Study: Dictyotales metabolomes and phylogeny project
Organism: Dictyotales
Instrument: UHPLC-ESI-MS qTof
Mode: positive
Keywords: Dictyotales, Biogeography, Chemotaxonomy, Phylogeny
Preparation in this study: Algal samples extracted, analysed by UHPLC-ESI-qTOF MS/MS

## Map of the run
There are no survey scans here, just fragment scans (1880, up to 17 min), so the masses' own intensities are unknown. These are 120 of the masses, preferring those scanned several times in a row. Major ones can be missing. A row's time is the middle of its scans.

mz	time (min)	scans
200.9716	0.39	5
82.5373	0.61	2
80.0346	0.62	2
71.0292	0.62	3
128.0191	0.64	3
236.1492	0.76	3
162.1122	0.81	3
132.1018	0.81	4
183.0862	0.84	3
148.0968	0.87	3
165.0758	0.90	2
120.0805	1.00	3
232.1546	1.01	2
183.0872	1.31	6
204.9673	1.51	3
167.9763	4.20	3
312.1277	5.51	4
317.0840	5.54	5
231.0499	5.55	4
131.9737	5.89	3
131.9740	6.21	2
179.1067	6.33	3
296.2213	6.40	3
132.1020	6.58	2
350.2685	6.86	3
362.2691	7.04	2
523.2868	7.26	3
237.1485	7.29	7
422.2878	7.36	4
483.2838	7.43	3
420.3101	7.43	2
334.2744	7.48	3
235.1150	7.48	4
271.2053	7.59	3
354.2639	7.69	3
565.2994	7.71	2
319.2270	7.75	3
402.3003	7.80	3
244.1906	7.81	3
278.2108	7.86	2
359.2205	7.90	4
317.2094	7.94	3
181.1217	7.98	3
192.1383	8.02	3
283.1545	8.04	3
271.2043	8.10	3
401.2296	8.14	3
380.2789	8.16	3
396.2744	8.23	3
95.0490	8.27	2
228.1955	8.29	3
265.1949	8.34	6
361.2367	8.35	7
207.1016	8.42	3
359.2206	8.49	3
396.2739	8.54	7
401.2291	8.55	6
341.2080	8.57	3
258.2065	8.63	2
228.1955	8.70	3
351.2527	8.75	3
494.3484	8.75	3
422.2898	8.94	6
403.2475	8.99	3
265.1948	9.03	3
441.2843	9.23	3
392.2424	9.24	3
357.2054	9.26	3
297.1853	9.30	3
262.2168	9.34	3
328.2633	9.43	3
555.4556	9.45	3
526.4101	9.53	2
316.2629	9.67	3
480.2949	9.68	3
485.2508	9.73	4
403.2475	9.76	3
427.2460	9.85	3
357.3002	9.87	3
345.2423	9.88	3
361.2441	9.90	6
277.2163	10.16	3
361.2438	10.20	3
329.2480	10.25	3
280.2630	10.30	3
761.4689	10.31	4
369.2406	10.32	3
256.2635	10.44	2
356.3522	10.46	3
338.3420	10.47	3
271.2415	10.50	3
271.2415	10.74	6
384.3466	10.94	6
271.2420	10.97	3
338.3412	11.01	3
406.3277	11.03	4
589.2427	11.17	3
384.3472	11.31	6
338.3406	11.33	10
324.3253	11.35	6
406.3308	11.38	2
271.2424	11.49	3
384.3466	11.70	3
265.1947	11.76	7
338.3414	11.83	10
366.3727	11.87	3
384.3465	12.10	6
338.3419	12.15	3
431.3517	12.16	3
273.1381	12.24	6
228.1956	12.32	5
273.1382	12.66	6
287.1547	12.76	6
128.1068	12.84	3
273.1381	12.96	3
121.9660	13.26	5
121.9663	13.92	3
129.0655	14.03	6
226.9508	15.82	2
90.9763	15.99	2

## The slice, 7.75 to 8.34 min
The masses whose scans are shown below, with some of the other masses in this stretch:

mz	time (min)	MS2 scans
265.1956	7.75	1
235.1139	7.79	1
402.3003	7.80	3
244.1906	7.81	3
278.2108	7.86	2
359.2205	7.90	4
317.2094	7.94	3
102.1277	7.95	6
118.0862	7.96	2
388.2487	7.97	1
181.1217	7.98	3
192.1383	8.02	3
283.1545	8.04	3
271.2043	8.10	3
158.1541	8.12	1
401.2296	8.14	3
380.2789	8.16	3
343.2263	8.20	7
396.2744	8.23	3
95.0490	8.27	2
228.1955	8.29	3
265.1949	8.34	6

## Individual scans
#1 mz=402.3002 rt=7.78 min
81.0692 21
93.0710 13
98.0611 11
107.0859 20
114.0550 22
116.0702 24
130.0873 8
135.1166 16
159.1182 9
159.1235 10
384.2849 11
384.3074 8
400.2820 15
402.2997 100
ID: Fragments: 135.1166 C10H15+, 116.0702 C5H10NO2+, 114.0550 C5H8NO2+, 107.0859 C8H11+, 93.0710 C7H9+, 81.0692 C6H9+. The ion is C25H40NO3+.

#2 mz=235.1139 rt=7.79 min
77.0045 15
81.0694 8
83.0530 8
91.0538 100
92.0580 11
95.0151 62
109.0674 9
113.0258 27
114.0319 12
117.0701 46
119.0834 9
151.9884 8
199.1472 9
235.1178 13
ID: Fragments with one fitting formula: 117.0701 C9H9+, 91.0538 C7H7+, 81.0694 C6H9+. Often a marker: 91.0538 (benzyl or tropylium); isomers are possible.

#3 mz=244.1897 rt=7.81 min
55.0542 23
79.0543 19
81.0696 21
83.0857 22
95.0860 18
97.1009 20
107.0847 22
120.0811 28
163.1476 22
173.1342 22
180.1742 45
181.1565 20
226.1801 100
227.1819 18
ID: Assigned product ions: 226.1801 C13H24NO2+, 180.1742 C12H22N+, 120.0811 C8H10N+. C13H26NO3+; most likely C13H25NO3 as [M+H]+. No structure assigned. Likely class: Fatty Acyls.
Ranked candidates for C13H25NO3 [M+H]+:
- 13-amino-13-oxotridecanoic acid, NC(=O)CCCCCCCCCCCC(=O)O (in silico): 0.15
- N-Undecanoylglycine, CCCCCCCCCCC(=O)NCC(=O)O: 0.04
- other: 0.81

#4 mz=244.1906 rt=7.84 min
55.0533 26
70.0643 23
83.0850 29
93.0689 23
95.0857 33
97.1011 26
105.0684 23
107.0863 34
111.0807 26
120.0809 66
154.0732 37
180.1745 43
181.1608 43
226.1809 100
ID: Peaks explained: 226.1809 C13H24NO2+, 180.1745 C12H22N+, 120.0809 C8H10N+, 107.0863 C8H11+, 95.0857 C7H11+, 83.0850 C6H11+. C13H26NO3+; most likely C13H25NO3 as [M+H]+. No structure assigned.

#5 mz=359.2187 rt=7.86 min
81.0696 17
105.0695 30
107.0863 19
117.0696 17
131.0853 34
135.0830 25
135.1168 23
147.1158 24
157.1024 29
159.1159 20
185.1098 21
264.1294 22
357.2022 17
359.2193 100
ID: The ion is C22H31O4+. This scan alone may not settle the call.

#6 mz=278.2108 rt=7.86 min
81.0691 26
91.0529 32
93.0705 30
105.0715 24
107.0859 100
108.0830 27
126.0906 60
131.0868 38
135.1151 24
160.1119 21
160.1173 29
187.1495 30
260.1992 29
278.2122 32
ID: Neutral losses: H2O to 260.1992. Assigned product ions: 126.0906 C7H12NO+, 107.0859 C8H11+. C17H28NO2+; most likely C17H27NO2 as [M+H]+. No structure assigned.

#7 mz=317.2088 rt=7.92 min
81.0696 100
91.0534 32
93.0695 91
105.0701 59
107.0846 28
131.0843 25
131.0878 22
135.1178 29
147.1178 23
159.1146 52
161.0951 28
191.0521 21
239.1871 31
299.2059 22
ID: Peaks explained: 161.0951 C11H13O+, 135.1178 C10H15+, 105.0701 C8H9+, 93.0695 C7H9+, 91.0534 C7H7+, 81.0696 C6H9+. Ion formula probably C20H29O3+.

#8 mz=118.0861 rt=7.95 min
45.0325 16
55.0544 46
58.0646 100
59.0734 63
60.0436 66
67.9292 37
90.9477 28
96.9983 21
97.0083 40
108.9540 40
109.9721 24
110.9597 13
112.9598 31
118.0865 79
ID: Fragment formulas: 60.0436 C2H6NO+, 58.0646 C3H8N+, 55.0544 C4H7+, 45.0325 C2H5O+. The ion is C5H12NO2+. Likely class: Carboxylic acids and derivatives.

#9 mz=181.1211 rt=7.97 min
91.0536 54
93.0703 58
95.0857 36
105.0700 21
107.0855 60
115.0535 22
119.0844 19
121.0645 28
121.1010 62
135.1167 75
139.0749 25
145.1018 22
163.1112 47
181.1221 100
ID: Assigned product ions: 135.1167 C10H15+, 121.1010 C9H13+. The ion is C11H17O2+.

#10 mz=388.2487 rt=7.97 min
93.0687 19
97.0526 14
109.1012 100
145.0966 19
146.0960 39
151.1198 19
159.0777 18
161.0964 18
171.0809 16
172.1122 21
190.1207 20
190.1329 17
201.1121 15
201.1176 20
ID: Assigned product ions: 172.1122 C12H14N+, 171.0809 C12H11O+, 161.0964 C11H13O+, 146.0960 C10H12N+, 109.1012 C8H13+, 93.0687 C7H9+. Ion formula probably C23H34NO4+.
Ranked candidates for C23H30O4 [M+NH4]+:
- Nestoron, C=C1CC2C3CCC4=CC(=O)CCC4C3CCC2(C)C1(OC(C)=O)C(C)=O: 0.26
- other: 0.74

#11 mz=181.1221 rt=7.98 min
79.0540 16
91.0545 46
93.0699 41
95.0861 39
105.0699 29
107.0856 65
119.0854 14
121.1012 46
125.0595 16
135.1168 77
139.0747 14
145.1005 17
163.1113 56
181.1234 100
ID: Fragments: 163.1113 C11H15O+, 135.1168 C10H15+, 121.1012 C9H13+, 107.0856 C8H11+, 93.0699 C7H9+, 91.0545 C7H7+. [M+H]+ of C11H16O2. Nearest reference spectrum Dihydroactinidiolide, CC12CCCC(C)(C)C1=CC(=O)O2; the fit is partial, so an isomer is as likely. Class: Organoheterocyclic compounds > Benzofurans.

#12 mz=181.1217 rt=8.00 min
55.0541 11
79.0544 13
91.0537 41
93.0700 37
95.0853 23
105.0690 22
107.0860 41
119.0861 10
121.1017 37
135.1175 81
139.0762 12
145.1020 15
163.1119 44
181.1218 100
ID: The precursor loses H2O (water) to 163.1119, CH2O2 (formic acid (or H2O + CO)) to 135.1175, C3H6O2 (methyl acetate or propionic acid) to 107.0860. Dihydroactinidiolide, C11H16O2, [M+H]+, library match (level 2). SMILES CC1(C)CCCC2(C)OC(=O)C=C12. (Organoheterocyclic compounds > Benzofurans)

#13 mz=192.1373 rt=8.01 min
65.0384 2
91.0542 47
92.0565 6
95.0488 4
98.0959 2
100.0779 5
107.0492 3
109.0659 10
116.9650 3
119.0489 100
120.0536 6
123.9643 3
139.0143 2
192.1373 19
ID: Assigned ions: 119.0489 C8H7O+, 109.0659 C7H9O+, 91.0542 C7H7+. The ion is C12H18NO+. Likely class: Benzene and substituted derivatives.

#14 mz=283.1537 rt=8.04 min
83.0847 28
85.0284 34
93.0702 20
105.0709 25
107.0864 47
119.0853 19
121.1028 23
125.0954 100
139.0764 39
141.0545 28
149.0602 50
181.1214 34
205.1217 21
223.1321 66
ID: Neutral losses: C2H4O2 to 223.1321, C6H10O5 to 121.1028. Peaks explained: 223.1321 C13H19O3+, 149.0602 C9H9O2+, 125.0954 C8H13O+. C15H23O5+; most likely C15H22O5 as [M+H]+. No structure assigned.

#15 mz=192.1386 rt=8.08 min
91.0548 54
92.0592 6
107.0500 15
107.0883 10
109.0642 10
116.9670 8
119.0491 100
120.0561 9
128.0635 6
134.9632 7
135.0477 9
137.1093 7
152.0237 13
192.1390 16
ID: Fragments: 119.0491 C8H7O+, 107.0500 C7H7O+, 91.0548 C7H7+. The ion is C12H18NO+. Likely class: Benzene and substituted derivatives.

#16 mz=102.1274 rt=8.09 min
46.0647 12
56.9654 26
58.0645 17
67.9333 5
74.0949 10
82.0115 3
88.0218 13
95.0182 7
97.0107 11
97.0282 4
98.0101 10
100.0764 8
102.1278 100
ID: Neutral losses: C4H8 to 46.0647. The ion is C6H16N+. This scan alone may not settle the call.

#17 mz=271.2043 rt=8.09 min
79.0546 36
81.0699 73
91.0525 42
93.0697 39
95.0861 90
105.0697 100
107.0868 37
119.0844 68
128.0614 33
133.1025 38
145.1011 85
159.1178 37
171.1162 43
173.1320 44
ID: Assigned ions: 105.0697 C8H9+, 95.0861 C7H11+. The ion is C19H27O+.

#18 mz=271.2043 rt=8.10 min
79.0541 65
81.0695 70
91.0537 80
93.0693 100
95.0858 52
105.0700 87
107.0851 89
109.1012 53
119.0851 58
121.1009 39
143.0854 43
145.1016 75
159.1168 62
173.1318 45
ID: Peaks explained: 107.0851 C8H11+, 105.0700 C8H9+, 93.0693 C7H9+. The ion is C19H27O+.

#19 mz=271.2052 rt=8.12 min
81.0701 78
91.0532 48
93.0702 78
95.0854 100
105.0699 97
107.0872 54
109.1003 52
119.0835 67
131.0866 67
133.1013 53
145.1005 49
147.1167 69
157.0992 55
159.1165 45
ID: Assigned product ions: 105.0699 C8H9+, 95.0854 C7H11+. The ion is C19H27O+.

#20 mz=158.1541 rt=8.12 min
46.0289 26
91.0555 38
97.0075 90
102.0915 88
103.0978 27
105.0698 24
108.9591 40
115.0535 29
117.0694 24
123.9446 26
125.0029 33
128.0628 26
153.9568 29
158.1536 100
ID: Neutral losses: C4H8 to 102.0915. Assigned ions: 102.0915 C5H12NO+, 46.0289 CH4NO+. Ion formula probably C9H20NO+. Some main peaks are unassigned, so the spectrum may be mixed.

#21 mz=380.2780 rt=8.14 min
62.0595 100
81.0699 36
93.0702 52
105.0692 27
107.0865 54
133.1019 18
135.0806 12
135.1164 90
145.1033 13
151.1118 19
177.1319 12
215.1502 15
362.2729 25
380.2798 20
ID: Peaks explained: 135.1164 C10H15+, 107.0865 C8H11+, 93.0702 C7H9+, 62.0595 C2H8NO+. C22H38NO4+; most likely C22H37NO4 as [M+H]+. No structure assigned.

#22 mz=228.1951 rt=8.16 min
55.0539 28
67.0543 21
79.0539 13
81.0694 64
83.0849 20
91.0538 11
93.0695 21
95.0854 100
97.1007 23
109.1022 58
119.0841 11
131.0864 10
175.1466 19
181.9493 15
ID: Assigned product ions: 109.1022 C8H13+, 95.0854 C7H11+, 81.0694 C6H9+, 55.0539 C4H7+. The ion is C13H26NO2+.

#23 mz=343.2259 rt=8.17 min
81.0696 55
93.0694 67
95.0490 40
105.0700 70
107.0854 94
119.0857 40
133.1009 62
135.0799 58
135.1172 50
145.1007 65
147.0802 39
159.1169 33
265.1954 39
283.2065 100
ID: Assigned ions: 283.2065 C20H27O+, 107.0854 C8H11+, 105.0700 C8H9+, 93.0694 C7H9+. The ion is C22H31O3+.

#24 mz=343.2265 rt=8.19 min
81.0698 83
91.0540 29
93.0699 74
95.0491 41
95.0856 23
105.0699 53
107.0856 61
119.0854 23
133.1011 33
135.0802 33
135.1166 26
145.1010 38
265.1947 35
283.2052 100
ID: Fragments: 283.2052 C20H27O+, 107.0856 C8H11+, 105.0699 C8H9+, 95.0491 C6H7O+, 93.0699 C7H9+, 81.0698 C6H9+. The ion is C22H31O3+.

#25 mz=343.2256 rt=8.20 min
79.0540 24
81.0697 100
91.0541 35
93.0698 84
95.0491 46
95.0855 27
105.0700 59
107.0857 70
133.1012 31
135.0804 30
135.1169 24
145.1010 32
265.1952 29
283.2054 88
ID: Fragment formulas: 283.2054 C20H27O+, 107.0857 C8H11+, 105.0700 C8H9+, 95.0491 C6H7O+, 93.0698 C7H9+, 81.0697 C6H9+. The ion is C22H31O3+.

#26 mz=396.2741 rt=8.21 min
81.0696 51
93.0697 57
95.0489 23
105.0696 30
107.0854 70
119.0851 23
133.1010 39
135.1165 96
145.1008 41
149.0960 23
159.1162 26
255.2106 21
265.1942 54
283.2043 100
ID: Fragments: 283.2043 C20H27O+, 135.1165 C10H15+. C22H38NO5+; most likely C22H34O5 as [M+NH4]+. No structure assigned. Likely class: Prenol lipids.

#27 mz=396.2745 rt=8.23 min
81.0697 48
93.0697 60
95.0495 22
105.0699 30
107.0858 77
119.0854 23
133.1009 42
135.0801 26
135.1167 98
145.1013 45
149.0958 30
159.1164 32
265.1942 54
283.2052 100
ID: C22H38NO5+; most likely C22H34O5 as [M+NH4]+. No structure assigned. Likely class: Prenol lipids.

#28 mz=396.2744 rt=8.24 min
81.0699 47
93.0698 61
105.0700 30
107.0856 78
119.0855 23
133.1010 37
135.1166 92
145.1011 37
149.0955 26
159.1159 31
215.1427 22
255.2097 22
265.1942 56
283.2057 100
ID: Assigned product ions: 283.2057 C20H27O+, 135.1166 C10H15+. C22H38NO5+; most likely C22H34O5 as [M+NH4]+. No structure assigned. Likely class: Prenol lipids.

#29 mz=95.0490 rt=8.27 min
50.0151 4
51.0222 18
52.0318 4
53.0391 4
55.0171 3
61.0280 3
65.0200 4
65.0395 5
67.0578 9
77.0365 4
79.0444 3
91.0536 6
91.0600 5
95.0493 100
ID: Neutral losses: CH2O to 65.0395, C2H2O to 53.0391. Assigned product ions: 65.0395 C5H5+, 55.0171 C3H3O+, 53.0391 C4H5+, 51.0222 C4H3+. C6H7O+; most likely C6H6O as [M+H]+. No structure assigned.

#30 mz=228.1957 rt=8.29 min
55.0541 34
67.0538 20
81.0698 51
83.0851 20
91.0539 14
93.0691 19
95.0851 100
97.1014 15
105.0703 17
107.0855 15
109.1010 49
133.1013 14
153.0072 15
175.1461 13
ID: The ion is C13H26NO2+.

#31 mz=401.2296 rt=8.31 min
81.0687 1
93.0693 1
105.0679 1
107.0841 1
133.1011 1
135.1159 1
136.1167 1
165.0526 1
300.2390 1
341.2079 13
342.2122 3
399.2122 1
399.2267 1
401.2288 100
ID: Fragment formulas: 341.2079 C20H30NaO3+, 93.0693 C7H9+. C22H34NaO5+; most likely C22H34O5 as [M+Na]+. No structure assigned.

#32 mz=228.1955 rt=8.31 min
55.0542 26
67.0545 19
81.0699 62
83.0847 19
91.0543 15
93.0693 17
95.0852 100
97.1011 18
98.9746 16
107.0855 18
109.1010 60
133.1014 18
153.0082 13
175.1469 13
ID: Fragments: 109.1010 C8H13+, 95.0852 C7H11+, 81.0699 C6H9+, 55.0542 C4H7+. The ion is C13H26NO2+.

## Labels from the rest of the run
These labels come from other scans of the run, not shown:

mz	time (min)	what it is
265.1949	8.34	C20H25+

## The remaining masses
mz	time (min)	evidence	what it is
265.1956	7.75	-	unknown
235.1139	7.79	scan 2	unknown
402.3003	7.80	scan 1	C25H40NO3+
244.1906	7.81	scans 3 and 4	probably C13H25NO3 [M+H]+
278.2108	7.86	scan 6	probably C17H27NO2 [M+H]+
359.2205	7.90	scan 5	probably C22H31O4+
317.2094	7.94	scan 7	tentatively C20H29O3+
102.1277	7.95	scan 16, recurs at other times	probably C6H16N+ (perhaps background, or a peak's tail)
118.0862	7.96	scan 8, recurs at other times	C5H12NO2+ (perhaps background, or a peak's tail)
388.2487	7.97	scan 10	tentatively C23H34NO4+
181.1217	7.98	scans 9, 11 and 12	putatively Dihydroactinidiolide, C11H16O2 [M+H]+
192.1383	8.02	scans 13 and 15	C12H18NO+
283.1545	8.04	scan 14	probably C15H22O5 [M+H]+
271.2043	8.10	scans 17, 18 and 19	C19H27O+
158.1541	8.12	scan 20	tentatively C9H20NO+ (the spectrum may be mixed)
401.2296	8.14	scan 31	probably C22H34O5 [M+Na]+
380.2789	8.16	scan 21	probably C22H37NO4 [M+H]+
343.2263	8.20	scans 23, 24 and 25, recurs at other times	C22H31O3+ (perhaps background, or a peak's tail)
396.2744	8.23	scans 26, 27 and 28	probably C22H34O5 [M+NH4]+
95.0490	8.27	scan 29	probably C6H6O [M+H]+
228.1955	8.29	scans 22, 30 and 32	C13H26NO2+